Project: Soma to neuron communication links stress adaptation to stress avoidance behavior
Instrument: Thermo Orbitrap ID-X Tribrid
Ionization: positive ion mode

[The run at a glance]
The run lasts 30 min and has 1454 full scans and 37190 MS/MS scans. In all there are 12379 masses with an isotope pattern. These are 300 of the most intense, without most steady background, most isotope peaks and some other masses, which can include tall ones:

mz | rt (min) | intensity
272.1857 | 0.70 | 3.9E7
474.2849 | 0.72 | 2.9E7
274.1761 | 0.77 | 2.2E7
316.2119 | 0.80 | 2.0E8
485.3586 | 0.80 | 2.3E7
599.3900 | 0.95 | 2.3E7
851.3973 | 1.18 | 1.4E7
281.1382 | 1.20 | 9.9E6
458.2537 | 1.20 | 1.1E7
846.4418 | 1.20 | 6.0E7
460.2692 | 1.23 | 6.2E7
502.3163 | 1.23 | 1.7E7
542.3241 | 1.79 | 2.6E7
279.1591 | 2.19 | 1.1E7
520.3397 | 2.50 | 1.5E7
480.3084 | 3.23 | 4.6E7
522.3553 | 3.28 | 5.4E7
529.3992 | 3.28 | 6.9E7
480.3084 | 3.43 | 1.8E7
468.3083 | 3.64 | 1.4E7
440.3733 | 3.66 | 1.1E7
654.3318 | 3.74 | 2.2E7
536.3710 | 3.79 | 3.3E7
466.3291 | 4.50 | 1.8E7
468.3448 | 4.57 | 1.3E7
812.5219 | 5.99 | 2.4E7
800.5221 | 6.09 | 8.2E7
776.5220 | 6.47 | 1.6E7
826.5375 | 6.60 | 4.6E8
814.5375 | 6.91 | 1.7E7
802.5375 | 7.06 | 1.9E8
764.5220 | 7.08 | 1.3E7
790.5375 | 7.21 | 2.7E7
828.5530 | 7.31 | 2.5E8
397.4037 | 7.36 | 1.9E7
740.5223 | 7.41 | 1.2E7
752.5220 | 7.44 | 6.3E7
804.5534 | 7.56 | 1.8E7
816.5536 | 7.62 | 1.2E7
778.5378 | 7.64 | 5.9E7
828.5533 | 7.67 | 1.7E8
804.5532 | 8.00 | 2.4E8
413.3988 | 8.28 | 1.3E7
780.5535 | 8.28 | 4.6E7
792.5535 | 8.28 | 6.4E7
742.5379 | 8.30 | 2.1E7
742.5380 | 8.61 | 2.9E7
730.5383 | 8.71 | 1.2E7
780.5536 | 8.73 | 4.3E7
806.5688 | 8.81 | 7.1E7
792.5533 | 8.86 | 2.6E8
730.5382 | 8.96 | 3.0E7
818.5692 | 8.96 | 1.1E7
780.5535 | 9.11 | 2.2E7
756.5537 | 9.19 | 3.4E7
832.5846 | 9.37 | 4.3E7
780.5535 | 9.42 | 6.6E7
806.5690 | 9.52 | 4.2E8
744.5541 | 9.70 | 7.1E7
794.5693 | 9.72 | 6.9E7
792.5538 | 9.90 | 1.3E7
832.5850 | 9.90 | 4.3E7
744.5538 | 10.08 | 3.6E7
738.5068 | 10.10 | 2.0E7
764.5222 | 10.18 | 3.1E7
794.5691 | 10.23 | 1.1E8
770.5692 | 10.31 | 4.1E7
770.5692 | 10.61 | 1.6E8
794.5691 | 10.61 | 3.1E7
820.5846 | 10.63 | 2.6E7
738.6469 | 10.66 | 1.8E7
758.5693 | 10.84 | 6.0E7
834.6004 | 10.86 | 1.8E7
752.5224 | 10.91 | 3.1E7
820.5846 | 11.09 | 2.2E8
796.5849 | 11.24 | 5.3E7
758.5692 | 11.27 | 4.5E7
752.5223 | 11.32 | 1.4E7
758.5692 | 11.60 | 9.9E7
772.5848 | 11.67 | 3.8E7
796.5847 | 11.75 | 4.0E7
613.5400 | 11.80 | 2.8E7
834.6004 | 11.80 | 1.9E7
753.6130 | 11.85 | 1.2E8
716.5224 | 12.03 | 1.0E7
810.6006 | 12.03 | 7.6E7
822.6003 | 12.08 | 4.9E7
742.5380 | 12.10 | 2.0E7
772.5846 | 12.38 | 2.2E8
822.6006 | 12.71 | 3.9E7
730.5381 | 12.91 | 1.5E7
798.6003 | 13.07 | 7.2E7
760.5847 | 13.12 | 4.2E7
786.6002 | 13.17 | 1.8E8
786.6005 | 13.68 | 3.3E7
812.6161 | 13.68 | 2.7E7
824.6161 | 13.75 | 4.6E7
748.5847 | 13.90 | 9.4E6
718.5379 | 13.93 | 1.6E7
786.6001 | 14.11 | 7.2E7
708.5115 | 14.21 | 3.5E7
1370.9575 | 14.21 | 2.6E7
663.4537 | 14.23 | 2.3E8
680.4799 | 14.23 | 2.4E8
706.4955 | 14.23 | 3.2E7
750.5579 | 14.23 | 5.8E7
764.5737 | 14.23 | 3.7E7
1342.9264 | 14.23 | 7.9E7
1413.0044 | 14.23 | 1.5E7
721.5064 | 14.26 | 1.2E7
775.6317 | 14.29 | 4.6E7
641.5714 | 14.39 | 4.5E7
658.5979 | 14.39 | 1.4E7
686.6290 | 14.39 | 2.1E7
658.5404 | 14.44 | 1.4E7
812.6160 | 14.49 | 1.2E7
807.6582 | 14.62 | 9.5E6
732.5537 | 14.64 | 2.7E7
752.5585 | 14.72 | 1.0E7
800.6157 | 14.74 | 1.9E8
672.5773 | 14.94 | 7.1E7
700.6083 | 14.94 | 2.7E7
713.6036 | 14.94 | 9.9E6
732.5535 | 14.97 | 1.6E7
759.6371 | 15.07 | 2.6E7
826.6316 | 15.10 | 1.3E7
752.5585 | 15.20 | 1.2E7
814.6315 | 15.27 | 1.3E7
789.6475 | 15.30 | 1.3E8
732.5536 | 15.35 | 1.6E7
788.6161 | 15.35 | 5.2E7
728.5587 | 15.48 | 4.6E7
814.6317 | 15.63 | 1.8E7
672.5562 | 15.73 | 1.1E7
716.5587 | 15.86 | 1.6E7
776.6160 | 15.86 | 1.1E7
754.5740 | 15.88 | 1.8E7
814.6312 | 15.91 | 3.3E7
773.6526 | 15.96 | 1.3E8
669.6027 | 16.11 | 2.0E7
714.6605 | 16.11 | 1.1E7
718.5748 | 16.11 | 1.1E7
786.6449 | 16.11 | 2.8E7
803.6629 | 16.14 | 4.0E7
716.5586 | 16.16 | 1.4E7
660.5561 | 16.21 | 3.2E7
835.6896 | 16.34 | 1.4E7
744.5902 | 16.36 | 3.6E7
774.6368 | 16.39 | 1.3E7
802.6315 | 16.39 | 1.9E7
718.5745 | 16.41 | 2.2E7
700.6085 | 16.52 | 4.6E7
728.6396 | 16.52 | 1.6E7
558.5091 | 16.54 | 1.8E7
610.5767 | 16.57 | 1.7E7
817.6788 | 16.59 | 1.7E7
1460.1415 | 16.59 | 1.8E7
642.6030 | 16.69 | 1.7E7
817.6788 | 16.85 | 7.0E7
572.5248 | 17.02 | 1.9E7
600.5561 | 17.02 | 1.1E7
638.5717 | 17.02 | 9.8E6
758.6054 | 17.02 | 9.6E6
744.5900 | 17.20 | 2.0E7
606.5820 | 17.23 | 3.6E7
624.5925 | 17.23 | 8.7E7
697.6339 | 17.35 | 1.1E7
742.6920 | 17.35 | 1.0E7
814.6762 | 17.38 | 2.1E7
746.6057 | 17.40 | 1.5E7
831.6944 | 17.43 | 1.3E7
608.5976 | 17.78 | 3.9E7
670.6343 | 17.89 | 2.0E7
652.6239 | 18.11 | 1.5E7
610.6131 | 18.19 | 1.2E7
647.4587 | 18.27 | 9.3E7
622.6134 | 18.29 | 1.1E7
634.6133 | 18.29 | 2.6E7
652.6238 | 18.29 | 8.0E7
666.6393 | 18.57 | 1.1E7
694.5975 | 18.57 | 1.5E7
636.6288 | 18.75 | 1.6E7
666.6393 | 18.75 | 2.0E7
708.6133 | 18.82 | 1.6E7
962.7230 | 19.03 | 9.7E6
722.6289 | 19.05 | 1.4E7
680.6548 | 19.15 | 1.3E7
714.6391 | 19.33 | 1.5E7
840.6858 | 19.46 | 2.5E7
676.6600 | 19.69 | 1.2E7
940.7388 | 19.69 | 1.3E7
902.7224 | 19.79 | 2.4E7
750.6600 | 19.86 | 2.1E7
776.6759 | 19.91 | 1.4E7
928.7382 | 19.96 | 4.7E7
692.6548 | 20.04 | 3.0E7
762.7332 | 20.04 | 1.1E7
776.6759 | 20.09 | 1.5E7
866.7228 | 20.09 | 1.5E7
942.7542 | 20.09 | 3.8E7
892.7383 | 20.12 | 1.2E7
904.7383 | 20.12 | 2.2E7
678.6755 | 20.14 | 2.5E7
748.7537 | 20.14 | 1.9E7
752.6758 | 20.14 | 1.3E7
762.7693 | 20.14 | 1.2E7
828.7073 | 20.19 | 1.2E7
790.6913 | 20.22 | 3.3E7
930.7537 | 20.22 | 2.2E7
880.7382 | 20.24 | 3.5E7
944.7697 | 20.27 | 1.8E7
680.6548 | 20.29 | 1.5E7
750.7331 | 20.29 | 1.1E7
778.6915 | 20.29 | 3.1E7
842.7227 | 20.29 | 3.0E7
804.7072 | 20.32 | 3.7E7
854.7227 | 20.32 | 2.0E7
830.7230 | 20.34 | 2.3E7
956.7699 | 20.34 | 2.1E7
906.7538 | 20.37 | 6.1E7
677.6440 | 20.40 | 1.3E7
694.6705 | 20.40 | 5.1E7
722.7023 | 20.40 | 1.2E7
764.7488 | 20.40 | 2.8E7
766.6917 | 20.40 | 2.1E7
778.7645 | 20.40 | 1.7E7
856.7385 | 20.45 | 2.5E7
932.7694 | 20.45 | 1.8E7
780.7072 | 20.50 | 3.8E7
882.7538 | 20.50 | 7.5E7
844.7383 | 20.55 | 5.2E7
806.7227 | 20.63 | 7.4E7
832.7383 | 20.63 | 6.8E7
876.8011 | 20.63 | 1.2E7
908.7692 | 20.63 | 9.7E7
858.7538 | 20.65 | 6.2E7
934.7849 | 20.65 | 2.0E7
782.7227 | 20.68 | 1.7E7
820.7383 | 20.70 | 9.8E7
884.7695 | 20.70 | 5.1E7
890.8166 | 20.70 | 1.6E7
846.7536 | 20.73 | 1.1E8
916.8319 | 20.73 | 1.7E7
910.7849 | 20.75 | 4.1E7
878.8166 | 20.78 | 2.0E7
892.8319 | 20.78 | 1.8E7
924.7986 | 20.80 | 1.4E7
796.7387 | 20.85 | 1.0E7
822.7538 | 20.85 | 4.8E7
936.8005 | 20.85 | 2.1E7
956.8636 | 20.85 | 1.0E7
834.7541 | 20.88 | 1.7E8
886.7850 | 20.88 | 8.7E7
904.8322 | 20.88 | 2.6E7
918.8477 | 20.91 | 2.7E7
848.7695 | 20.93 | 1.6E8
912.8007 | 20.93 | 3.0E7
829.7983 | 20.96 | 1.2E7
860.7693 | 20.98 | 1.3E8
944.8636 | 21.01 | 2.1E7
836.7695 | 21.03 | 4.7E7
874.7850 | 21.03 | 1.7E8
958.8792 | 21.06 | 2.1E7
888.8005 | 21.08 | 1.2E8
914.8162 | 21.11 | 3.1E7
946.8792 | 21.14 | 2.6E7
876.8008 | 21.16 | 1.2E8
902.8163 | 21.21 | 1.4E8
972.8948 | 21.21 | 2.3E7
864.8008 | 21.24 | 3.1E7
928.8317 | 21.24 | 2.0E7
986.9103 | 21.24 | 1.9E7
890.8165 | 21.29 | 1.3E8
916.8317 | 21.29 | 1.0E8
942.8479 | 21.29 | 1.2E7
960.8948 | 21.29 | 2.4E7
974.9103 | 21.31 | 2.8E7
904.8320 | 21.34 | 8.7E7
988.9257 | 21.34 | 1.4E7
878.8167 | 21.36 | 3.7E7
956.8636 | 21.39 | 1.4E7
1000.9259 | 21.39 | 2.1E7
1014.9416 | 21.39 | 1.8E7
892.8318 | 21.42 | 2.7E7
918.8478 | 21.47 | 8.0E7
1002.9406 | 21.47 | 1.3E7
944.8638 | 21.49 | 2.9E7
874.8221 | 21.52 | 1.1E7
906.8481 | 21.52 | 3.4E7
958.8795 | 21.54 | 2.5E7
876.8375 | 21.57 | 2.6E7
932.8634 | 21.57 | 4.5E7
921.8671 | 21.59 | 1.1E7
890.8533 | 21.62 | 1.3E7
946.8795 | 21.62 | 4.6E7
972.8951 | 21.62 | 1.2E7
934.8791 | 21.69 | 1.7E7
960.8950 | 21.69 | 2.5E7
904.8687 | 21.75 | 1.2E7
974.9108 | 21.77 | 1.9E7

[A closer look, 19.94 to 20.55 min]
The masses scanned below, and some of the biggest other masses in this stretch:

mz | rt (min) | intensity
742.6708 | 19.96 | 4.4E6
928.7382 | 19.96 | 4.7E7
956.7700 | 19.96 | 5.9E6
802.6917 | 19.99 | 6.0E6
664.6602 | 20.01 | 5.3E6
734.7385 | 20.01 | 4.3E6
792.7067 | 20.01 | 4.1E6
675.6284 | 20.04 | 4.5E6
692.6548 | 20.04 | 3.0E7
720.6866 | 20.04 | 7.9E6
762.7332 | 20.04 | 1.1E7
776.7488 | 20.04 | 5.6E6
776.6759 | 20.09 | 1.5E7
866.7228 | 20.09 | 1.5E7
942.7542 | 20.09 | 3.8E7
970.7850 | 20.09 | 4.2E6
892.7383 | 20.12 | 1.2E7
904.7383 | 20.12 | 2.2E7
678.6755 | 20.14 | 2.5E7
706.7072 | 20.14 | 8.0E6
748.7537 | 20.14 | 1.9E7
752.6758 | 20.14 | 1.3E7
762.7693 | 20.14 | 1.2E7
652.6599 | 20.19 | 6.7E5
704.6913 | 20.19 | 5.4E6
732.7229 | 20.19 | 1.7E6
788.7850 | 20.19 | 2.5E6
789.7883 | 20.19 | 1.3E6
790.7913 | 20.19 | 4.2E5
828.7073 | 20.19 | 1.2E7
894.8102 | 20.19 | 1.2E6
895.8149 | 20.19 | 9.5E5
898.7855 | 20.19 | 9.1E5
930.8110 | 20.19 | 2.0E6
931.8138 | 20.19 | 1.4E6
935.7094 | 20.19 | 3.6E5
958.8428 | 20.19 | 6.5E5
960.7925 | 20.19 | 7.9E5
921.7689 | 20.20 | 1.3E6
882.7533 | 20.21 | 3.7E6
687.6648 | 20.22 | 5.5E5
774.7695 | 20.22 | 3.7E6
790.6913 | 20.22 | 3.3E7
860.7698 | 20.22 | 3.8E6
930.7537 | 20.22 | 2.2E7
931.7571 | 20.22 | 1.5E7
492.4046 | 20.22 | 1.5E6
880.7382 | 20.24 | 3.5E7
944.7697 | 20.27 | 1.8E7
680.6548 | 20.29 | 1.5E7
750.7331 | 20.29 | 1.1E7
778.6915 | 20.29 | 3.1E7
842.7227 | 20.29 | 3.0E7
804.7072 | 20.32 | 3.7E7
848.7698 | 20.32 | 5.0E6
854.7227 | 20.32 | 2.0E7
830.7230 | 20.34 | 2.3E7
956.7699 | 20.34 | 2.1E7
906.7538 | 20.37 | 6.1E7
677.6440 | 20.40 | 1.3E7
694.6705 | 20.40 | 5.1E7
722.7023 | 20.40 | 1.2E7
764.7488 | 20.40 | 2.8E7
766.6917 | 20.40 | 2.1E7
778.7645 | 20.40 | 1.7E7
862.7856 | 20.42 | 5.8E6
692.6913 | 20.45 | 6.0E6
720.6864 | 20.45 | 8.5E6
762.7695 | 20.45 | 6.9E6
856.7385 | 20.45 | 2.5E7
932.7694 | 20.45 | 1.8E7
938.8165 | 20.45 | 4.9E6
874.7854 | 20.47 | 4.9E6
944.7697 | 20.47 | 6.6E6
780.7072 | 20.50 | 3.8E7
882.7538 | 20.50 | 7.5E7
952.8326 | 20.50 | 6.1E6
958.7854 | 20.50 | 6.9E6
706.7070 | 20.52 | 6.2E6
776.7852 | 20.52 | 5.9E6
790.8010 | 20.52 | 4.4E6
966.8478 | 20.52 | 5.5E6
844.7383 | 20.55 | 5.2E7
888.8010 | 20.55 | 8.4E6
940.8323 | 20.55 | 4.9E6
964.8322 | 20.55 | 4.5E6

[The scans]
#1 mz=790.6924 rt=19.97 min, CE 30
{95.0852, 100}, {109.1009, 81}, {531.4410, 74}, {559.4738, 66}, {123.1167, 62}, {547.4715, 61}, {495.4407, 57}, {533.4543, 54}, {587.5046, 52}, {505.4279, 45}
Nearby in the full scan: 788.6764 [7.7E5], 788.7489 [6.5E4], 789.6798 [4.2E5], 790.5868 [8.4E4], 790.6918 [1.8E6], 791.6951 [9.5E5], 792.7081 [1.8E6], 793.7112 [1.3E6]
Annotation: Precursor ion composition C49H92NO6+; no structure assigned.
Annotated peaks:
95.0852 C7H11+
109.1009 C8H13+
123.1167 C9H15+
495.4407 C31H59O4+
531.4410 C34H59O4+
533.4543 C34H61O4+
547.4715 C35H63O4+

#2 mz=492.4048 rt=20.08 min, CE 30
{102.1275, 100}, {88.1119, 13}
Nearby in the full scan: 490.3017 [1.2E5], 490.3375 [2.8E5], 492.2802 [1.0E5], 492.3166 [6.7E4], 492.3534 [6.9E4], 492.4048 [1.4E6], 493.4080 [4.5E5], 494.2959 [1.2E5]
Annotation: Best ion formula, uncertain: C30H54NO4+.
Annotated peaks:
88.1119 C5H14N+
102.1275 C6H16N+

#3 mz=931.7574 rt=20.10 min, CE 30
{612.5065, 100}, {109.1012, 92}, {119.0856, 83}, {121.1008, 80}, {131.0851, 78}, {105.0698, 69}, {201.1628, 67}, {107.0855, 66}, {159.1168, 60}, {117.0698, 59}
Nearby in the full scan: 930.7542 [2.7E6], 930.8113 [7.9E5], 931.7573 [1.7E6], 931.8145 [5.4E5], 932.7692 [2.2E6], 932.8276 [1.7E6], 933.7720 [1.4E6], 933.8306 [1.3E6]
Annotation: Ion formula C60H100NO6+; adduct and structure open. The selected precursor is its M+1 isotope peak.

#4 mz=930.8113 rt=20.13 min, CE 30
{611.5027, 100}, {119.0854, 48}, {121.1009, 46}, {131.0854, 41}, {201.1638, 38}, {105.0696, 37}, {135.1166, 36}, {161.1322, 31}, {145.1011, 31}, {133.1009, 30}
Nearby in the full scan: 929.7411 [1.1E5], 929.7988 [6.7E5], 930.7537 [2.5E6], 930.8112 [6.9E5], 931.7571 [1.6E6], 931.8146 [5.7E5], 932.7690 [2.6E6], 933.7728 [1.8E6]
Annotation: By mass alone: 161.1322 C12H17+, 145.1011 C11H13+, 135.1166 C10H15+, 133.1009 C10H13+, 131.0854 C10H11+, 121.1009 C9H13+, 119.0854 C9H11+, 105.0696 C8H9+. Formula: undetermined. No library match. The spectrum may be mixed.

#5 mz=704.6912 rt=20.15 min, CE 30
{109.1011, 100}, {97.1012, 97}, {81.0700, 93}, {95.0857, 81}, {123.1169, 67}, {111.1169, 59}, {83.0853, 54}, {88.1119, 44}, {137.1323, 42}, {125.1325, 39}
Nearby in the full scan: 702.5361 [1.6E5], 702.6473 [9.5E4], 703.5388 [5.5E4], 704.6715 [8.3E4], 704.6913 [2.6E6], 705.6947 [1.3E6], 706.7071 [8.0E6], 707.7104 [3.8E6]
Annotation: Ion formula C46H90NO3+; adduct and structure open.
Annotated peaks:
81.0700 C6H9+
83.0853 C6H11+
95.0857 C7H11+
97.1012 C7H13+
109.1011 C8H13+
111.1169 C8H15+
123.1169 C9H15+
125.1325 C9H17+
137.1323 C10H17+

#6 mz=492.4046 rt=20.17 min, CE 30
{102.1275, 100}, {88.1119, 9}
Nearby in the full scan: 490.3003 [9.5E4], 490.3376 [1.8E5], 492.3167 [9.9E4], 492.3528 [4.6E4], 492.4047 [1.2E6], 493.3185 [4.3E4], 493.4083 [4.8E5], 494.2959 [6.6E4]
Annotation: Best ion formula, uncertain: C30H54NO4+.
Annotated peaks:
88.1119 C5H14N+
102.1275 C6H16N+

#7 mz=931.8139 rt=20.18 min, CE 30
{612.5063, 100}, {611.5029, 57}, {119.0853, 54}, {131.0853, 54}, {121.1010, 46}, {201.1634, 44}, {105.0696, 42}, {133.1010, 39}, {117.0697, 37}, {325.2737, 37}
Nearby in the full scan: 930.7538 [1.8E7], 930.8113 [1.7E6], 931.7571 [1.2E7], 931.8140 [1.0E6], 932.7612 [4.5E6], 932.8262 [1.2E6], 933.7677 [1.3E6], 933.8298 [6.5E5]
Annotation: By mass alone: 133.1010 C10H13+, 131.0853 C10H11+, 121.1010 C9H13+, 119.0853 C9H11+, 117.0697 C9H9+, 105.0696 C8H9+. Formula: undetermined. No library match. The spectrum may be mixed.

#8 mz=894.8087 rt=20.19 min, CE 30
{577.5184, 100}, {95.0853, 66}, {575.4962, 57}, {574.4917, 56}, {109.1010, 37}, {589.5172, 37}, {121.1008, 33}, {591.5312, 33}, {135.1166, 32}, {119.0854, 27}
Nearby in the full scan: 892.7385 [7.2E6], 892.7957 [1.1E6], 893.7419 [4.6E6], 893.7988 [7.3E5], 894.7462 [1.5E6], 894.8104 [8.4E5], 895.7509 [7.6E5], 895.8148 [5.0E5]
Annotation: Best ion formula, uncertain: C55H108NO7+. The spectrum may be mixed.
Annotated peaks:
95.0853 C7H11+
109.1010 C8H13+
119.0854 C9H11+
121.1008 C9H13+
135.1166 C10H15+
577.5184 C37H69O4+

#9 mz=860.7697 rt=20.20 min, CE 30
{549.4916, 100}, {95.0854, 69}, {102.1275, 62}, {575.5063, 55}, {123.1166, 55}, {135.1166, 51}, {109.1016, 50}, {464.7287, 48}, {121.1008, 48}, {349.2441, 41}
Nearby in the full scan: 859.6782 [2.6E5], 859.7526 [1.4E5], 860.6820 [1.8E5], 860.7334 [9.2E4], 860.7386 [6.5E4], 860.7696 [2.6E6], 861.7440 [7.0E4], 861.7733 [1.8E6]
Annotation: Ion formula C54H102NO6+; adduct and structure open.
Annotated peaks:
95.0854 C7H11+
109.1016 C8H13+
121.1008 C9H13+
123.1166 C9H15+
135.1166 C10H15+

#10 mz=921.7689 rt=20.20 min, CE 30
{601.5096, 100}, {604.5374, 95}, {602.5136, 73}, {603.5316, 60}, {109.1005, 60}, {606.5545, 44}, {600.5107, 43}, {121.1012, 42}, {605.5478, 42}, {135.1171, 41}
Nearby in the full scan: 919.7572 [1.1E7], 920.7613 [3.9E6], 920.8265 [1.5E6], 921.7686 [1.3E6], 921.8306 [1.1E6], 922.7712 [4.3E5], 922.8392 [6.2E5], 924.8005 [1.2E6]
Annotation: By mass alone: 121.1012 C9H13+, 109.1005 C8H13+. Formula: undetermined. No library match.

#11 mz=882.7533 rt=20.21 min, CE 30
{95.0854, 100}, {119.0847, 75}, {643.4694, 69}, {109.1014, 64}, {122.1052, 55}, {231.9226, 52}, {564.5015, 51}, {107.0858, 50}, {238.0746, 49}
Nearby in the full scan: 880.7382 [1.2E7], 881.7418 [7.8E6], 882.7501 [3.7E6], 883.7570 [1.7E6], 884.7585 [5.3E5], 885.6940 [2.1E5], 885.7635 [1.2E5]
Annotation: Ion formula C54H101NNaO6+; adduct and structure open. This ion alone may not settle the call.
Annotated peaks:
95.0854 C7H11+
107.0858 C8H11+
109.1014 C8H13+
119.0847 C9H11+

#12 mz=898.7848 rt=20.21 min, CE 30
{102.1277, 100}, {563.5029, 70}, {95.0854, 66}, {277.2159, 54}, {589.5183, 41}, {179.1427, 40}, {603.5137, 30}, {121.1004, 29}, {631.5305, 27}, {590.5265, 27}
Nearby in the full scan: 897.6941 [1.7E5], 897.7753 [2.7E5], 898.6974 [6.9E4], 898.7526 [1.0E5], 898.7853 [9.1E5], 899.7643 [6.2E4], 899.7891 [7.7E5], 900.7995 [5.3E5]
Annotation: Best ion formula, uncertain: C57H104NO6+. Class: Glycerolipids.
Annotated peaks:
95.0854 C7H11+
121.1004 C9H13+
179.1427 C12H19O+
277.2159 C18H29O2+
563.5029 C36H67O4+
589.5183 C38H69O4+
590.5265 C38H70O4+•

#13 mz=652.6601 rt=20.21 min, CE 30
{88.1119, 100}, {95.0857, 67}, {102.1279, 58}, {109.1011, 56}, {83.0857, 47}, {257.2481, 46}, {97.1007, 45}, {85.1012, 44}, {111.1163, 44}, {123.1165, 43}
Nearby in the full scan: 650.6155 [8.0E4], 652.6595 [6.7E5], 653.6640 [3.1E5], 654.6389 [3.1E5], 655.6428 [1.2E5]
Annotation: Best ion formula, uncertain: C42H86NO3+.
Annotated peaks:
83.0857 C6H11+
85.1012 C6H13+
95.0857 C7H11+
97.1007 C7H13+
109.1011 C8H13+
111.1163 C8H15+
123.1165 C9H15+

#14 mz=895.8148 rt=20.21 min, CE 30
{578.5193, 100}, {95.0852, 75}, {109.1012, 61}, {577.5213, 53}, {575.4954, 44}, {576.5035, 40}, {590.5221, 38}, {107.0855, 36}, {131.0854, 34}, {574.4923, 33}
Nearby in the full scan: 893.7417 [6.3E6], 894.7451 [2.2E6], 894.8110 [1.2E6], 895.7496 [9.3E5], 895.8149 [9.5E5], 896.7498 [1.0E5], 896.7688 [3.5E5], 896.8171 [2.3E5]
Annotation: By mass alone: 131.0854 C10H11+, 109.1012 C8H13+, 107.0855 C8H11+, 95.0852 C7H11+. Formula: undetermined. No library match.

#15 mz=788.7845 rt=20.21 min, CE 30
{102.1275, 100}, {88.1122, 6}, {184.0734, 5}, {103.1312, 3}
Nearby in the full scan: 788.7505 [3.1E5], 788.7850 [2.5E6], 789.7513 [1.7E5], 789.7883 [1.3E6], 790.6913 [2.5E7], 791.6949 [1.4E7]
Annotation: By mass alone: 102.1275 C6H16N+, 88.1122 C5H14N+. Formula: undetermined. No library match.

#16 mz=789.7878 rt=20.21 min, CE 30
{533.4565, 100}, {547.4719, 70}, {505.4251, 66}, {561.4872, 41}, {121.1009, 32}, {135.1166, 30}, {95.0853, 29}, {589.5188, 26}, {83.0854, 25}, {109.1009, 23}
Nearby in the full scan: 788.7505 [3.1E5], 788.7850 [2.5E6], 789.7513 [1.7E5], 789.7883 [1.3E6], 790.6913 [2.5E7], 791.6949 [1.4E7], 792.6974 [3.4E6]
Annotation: By mass alone: 135.1166 C10H15+, 121.1009 C9H13+, 109.1009 C8H13+, 95.0853 C7H11+, 83.0854 C6H11+. Formula: undetermined. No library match.

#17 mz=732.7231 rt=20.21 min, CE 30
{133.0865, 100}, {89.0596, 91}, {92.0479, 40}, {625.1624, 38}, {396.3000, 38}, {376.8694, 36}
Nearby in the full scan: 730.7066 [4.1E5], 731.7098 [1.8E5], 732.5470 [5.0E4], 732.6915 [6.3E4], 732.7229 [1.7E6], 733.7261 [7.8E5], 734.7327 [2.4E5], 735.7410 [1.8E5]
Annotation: Best ion formula, uncertain: C48H94NO3+. This ion alone may not settle the call.

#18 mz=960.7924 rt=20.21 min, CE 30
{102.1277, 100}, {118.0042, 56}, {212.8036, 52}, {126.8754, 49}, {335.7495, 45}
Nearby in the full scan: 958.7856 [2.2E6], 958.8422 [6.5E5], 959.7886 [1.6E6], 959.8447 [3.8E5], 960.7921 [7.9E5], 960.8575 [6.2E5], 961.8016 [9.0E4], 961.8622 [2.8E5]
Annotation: Best ion formula, uncertain: C62H104NO6+. The selected precursor is its M+2 isotope peak.

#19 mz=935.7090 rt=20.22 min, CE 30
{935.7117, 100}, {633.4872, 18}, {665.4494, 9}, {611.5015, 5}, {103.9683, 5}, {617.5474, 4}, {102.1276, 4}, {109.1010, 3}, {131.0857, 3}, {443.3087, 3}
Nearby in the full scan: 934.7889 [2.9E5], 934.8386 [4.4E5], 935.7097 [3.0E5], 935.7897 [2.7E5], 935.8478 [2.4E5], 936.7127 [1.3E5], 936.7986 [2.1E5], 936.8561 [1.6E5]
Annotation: Best ion formula, uncertain: C60H96NaO6+. The spectrum may be mixed.
Annotated peaks:
109.1010 C8H13+
131.0857 C10H11+
617.5474 C38H74NaO4+
633.4872 C42H65O4+
935.7117 C60H96NaO6+ precursor

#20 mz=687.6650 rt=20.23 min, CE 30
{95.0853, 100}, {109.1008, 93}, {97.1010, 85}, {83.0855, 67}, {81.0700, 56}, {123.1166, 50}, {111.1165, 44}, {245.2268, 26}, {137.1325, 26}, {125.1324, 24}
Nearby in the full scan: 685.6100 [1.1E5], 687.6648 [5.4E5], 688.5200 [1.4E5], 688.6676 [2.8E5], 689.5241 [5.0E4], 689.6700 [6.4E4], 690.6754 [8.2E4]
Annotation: Ion C46H87O3+, likely [M+H]+ of C46H86O3; structure open.
Annotated peaks:
81.0700 C6H9+
83.0855 C6H11+
95.0853 C7H11+
97.1010 C7H13+
109.1008 C8H13+
111.1165 C8H15+
123.1166 C9H15+
125.1324 C9H17+
137.1325 C10H17+
245.2268 C18H29+

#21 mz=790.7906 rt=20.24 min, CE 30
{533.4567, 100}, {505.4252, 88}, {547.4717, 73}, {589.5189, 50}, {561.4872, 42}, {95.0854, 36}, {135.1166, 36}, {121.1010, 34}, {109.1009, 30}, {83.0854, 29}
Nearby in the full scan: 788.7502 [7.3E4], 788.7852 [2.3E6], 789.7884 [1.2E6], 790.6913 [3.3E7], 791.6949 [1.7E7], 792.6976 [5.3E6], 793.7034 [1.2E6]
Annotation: By mass alone: 135.1166 C10H15+, 121.1010 C9H13+, 109.1009 C8H13+, 95.0854 C7H11+, 83.0854 C6H11+. Formula: undetermined. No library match. The spectrum may be mixed.

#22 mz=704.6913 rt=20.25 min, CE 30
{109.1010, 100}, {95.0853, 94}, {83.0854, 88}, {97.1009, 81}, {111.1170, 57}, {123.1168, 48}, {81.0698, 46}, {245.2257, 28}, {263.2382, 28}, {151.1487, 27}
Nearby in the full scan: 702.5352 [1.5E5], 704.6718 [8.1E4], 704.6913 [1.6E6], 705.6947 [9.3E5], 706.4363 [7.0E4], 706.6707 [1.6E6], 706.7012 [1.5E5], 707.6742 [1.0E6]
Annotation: Comes out with scan 20, and together they fit one molecule, C46H86O3, as [M+H]+ there and [M+NH4]+ here. So this ion is probably C46H90NO3+.
Annotated peaks:
81.0698 C6H9+
83.0854 C6H11+
95.0853 C7H11+
97.1009 C7H13+
109.1010 C8H13+
111.1170 C8H15+
123.1168 C9H15+
151.1487 C11H19+
245.2257 C18H29+

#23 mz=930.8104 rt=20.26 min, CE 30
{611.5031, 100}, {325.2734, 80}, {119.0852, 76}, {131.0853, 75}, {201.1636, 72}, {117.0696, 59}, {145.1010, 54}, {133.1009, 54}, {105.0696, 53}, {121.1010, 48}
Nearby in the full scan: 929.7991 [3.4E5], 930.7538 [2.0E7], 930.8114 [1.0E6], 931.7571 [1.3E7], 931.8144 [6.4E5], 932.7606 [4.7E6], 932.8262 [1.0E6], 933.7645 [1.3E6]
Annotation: By mass alone: 145.1010 C11H13+, 133.1009 C10H13+, 131.0853 C10H11+, 121.1010 C9H13+, 119.0852 C9H11+, 117.0696 C9H9+, 105.0696 C8H9+. Formula: undetermined. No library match. The spectrum may be mixed.

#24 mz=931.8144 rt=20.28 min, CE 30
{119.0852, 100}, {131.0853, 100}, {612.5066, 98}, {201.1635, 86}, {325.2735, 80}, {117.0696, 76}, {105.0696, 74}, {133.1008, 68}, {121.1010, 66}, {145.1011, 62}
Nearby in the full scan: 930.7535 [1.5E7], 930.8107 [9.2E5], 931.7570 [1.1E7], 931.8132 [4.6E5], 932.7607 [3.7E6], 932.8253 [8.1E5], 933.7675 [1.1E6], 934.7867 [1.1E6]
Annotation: By mass alone: 145.1011 C11H13+, 133.1008 C10H13+, 131.0853 C10H11+, 121.1010 C9H13+, 119.0852 C9H11+, 117.0696 C9H9+, 105.0696 C8H9+. Formula: undetermined. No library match. The spectrum may be mixed.

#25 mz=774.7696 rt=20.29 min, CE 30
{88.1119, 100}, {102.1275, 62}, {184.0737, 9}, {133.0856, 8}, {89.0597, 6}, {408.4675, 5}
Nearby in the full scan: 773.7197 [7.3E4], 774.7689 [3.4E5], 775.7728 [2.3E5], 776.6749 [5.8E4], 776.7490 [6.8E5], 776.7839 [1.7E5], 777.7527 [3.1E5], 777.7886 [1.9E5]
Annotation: By mass alone: 133.0856 C6H13O3+, 102.1275 C6H16N+, 89.0597 C4H9O2+, 88.1119 C5H14N+. Formula: undetermined. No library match.

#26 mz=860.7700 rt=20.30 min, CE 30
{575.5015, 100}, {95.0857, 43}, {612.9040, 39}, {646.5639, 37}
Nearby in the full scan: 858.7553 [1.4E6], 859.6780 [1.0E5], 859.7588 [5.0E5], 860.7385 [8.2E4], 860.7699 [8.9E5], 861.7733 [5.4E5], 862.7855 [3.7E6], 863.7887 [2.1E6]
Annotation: Ion C54H102NO6+, likely [M+NH4]+ of C54H98O6; structure open.
Annotated peaks:
95.0857 C7H11+
575.5015 C37H67O4+

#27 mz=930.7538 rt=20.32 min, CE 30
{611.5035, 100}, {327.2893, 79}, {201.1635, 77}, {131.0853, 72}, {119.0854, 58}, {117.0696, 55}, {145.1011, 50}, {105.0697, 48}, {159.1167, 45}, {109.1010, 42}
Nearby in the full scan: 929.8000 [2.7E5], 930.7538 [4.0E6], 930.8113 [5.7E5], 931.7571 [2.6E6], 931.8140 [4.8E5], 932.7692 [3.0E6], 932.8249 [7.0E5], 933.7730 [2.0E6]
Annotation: Ion C60H100NO6+, likely [M+NH4]+ of C60H96O6; structure open. Class: Glycerolipids.
Annotated peaks:
105.0697 C8H9+
109.1010 C8H13+
117.0696 C9H9+
119.0854 C9H11+
131.0853 C10H11+
145.1011 C11H13+
159.1167 C12H15+
201.1635 C15H21+
327.2893 C20H39O3+
611.5035 C40H67O4+

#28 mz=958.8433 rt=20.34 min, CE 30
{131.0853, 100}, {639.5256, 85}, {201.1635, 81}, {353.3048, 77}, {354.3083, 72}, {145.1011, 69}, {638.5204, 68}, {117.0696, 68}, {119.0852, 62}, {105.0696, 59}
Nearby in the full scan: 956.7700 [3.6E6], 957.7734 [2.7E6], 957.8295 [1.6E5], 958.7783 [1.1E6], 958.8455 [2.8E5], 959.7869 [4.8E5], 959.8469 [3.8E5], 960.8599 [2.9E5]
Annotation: By mass alone: 145.1011 C11H13+, 131.0853 C10H11+, 119.0852 C9H11+, 117.0696 C9H9+, 105.0696 C8H9+. Formula: undetermined. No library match. The spectrum may be mixed.

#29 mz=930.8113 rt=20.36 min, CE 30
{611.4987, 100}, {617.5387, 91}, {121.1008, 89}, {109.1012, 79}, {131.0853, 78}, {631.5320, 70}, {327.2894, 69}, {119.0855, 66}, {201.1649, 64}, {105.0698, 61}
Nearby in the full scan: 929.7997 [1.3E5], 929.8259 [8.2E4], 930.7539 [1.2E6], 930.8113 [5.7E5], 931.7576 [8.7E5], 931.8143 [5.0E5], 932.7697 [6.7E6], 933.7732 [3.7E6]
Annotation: By mass alone: 131.0853 C10H11+, 121.1008 C9H13+, 119.0855 C9H11+, 109.1012 C8H13+, 105.0698 C8H9+. Formula: undetermined. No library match. The spectrum may be mixed.

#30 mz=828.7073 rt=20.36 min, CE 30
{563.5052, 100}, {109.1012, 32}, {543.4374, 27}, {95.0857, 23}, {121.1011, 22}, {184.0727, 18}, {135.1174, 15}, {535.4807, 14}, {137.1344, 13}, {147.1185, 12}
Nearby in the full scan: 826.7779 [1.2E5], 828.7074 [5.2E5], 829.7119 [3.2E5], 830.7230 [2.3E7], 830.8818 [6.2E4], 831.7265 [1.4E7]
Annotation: Ion formula C52H94NO6+; adduct and structure open.
Annotated peaks:
95.0857 C7H11+
109.1012 C8H13+
121.1011 C9H13+
135.1174 C10H15+
563.5052 C39H65NO+•

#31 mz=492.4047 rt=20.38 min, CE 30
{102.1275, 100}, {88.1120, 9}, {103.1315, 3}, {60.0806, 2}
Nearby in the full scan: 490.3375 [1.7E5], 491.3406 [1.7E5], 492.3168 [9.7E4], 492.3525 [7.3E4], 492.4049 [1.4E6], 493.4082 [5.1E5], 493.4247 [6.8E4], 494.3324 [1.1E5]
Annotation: Best ion formula, uncertain: C30H54NO4+.
Annotated peaks:
88.1120 C5H14N+
102.1275 C6H16N+

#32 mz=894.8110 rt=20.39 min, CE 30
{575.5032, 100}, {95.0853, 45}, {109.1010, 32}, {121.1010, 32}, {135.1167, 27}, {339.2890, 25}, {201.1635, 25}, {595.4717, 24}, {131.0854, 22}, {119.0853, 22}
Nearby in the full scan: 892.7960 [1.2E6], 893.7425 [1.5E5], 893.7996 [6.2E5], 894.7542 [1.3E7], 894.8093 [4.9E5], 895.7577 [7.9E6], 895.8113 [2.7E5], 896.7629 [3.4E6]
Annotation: By mass alone: 135.1167 C10H15+, 131.0854 C10H11+, 121.1010 C9H13+, 119.0853 C9H11+, 109.1010 C8H13+, 95.0853 C7H11+. Formula: undetermined. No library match. The spectrum may be mixed.

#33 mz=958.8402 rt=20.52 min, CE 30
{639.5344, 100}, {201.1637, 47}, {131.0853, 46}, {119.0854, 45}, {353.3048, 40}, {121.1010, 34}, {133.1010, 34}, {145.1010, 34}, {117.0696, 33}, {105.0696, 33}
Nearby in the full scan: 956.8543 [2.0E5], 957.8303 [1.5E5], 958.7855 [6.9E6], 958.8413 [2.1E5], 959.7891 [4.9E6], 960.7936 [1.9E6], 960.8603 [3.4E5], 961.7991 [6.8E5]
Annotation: Best ion formula, uncertain: C60H112NO7+. This ion alone may not settle the call. The spectrum may be mixed.
Annotated peaks:
105.0696 C8H9+
117.0696 C9H9+
119.0854 C9H11+
121.1010 C9H13+
131.0853 C10H11+
133.1010 C10H13+
145.1010 C11H13+
201.1637 C15H21+
353.3048 C22H41O3+

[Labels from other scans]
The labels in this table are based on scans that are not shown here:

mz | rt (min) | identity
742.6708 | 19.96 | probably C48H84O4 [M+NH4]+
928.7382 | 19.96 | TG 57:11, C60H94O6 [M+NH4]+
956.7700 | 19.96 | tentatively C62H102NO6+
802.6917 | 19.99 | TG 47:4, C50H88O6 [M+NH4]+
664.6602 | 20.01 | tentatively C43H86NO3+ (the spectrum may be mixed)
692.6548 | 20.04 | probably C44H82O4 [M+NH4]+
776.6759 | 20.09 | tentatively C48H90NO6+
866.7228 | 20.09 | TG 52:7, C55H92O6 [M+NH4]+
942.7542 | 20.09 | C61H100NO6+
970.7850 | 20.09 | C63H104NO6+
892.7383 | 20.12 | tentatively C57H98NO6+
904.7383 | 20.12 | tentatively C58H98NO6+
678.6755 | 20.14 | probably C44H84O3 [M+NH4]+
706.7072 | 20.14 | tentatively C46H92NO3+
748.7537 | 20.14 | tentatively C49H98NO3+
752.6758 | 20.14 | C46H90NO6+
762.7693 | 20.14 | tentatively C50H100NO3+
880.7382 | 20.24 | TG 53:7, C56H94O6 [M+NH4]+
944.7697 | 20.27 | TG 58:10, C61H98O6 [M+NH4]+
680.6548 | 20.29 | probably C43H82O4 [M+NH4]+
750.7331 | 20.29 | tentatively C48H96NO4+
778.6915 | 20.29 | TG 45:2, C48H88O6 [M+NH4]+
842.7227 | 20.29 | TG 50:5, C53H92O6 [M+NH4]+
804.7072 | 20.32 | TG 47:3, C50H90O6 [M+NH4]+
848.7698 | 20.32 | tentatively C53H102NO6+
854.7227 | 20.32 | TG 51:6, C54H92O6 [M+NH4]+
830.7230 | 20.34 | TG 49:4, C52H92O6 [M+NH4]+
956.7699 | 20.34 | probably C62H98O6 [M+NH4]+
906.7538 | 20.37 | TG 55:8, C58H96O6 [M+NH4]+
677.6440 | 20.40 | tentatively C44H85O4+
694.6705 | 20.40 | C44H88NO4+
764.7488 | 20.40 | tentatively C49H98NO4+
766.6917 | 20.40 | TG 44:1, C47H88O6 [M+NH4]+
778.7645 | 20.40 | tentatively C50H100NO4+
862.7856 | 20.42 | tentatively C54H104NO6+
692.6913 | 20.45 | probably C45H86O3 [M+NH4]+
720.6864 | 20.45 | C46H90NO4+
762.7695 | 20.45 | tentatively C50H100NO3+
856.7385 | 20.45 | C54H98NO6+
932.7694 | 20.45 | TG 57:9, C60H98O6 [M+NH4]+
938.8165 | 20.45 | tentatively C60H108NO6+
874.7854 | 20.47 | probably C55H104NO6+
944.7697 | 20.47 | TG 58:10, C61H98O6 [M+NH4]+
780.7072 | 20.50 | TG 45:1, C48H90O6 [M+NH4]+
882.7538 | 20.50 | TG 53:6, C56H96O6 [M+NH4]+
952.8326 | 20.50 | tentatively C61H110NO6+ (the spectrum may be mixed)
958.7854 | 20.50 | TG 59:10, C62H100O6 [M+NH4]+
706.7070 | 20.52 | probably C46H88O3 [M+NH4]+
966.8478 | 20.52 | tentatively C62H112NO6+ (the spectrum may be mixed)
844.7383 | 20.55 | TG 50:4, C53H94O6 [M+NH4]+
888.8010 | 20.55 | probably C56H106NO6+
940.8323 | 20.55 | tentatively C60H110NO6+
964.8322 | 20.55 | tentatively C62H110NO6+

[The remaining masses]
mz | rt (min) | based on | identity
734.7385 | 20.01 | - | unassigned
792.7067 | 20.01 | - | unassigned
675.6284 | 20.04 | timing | probably [M+H]+ of the molecule that gives 692.6548 (C44H82O4)
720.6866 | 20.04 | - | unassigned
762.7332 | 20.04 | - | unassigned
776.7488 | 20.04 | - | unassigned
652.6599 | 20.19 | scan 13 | tentatively C42H86NO3+
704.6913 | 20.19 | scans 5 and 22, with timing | probably [M+NH4]+ of the molecule that gives 687.6648 (C46H86O3)
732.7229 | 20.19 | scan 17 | tentatively C48H94NO3+
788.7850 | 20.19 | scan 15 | unassigned
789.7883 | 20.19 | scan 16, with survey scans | probably an isotope peak of 788.7850
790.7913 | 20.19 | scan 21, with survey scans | probably an isotope peak of 788.7850
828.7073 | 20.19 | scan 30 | C52H94NO6+
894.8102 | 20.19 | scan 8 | tentatively C55H108NO7+ (the spectrum may be mixed)
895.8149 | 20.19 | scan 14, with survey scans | probably an isotope peak of 894.8102
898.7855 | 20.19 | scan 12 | tentatively C57H104NO6+
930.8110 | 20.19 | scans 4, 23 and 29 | unassigned
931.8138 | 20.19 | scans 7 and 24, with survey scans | probably an isotope peak of 930.8110
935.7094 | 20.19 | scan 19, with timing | probably [M+Na]+ of the molecule that gives 930.7537 (C60H96O6)
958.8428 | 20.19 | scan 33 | tentatively C60H112NO7+ (the spectrum may be mixed)
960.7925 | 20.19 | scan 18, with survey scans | probably an isotope peak of 959.7885
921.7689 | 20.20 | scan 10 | unassigned
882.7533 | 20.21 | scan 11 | probably C54H101NNaO6+
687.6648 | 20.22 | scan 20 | probably C46H86O3 [M+H]+
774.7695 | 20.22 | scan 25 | unassigned
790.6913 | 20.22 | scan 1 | C49H92NO6+
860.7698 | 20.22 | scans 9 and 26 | probably C54H98O6 [M+NH4]+
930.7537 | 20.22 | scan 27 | probably C60H96O6 [M+NH4]+
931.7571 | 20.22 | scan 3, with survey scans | probably an isotope peak of 930.7537
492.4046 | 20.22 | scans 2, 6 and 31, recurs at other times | tentatively C30H54NO4+ (perhaps background, or a peak's tail)
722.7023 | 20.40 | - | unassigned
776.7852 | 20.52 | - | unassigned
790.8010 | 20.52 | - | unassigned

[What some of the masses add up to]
- At 20.04 min, 2 masses probably come from one molecule, C44H82O4: 692.6548 [M+NH4]+ and 675.6284 [M+H]+.
- At 20.22 min, 2 masses probably come from one molecule, C60H96O6: 930.7537 [M+NH4]+ and 935.7094 [M+Na]+.
- At 20.22 min, 2 masses probably come from one molecule, C46H86O3: 687.6648 [M+H]+ and 704.6913 [M+NH4]+.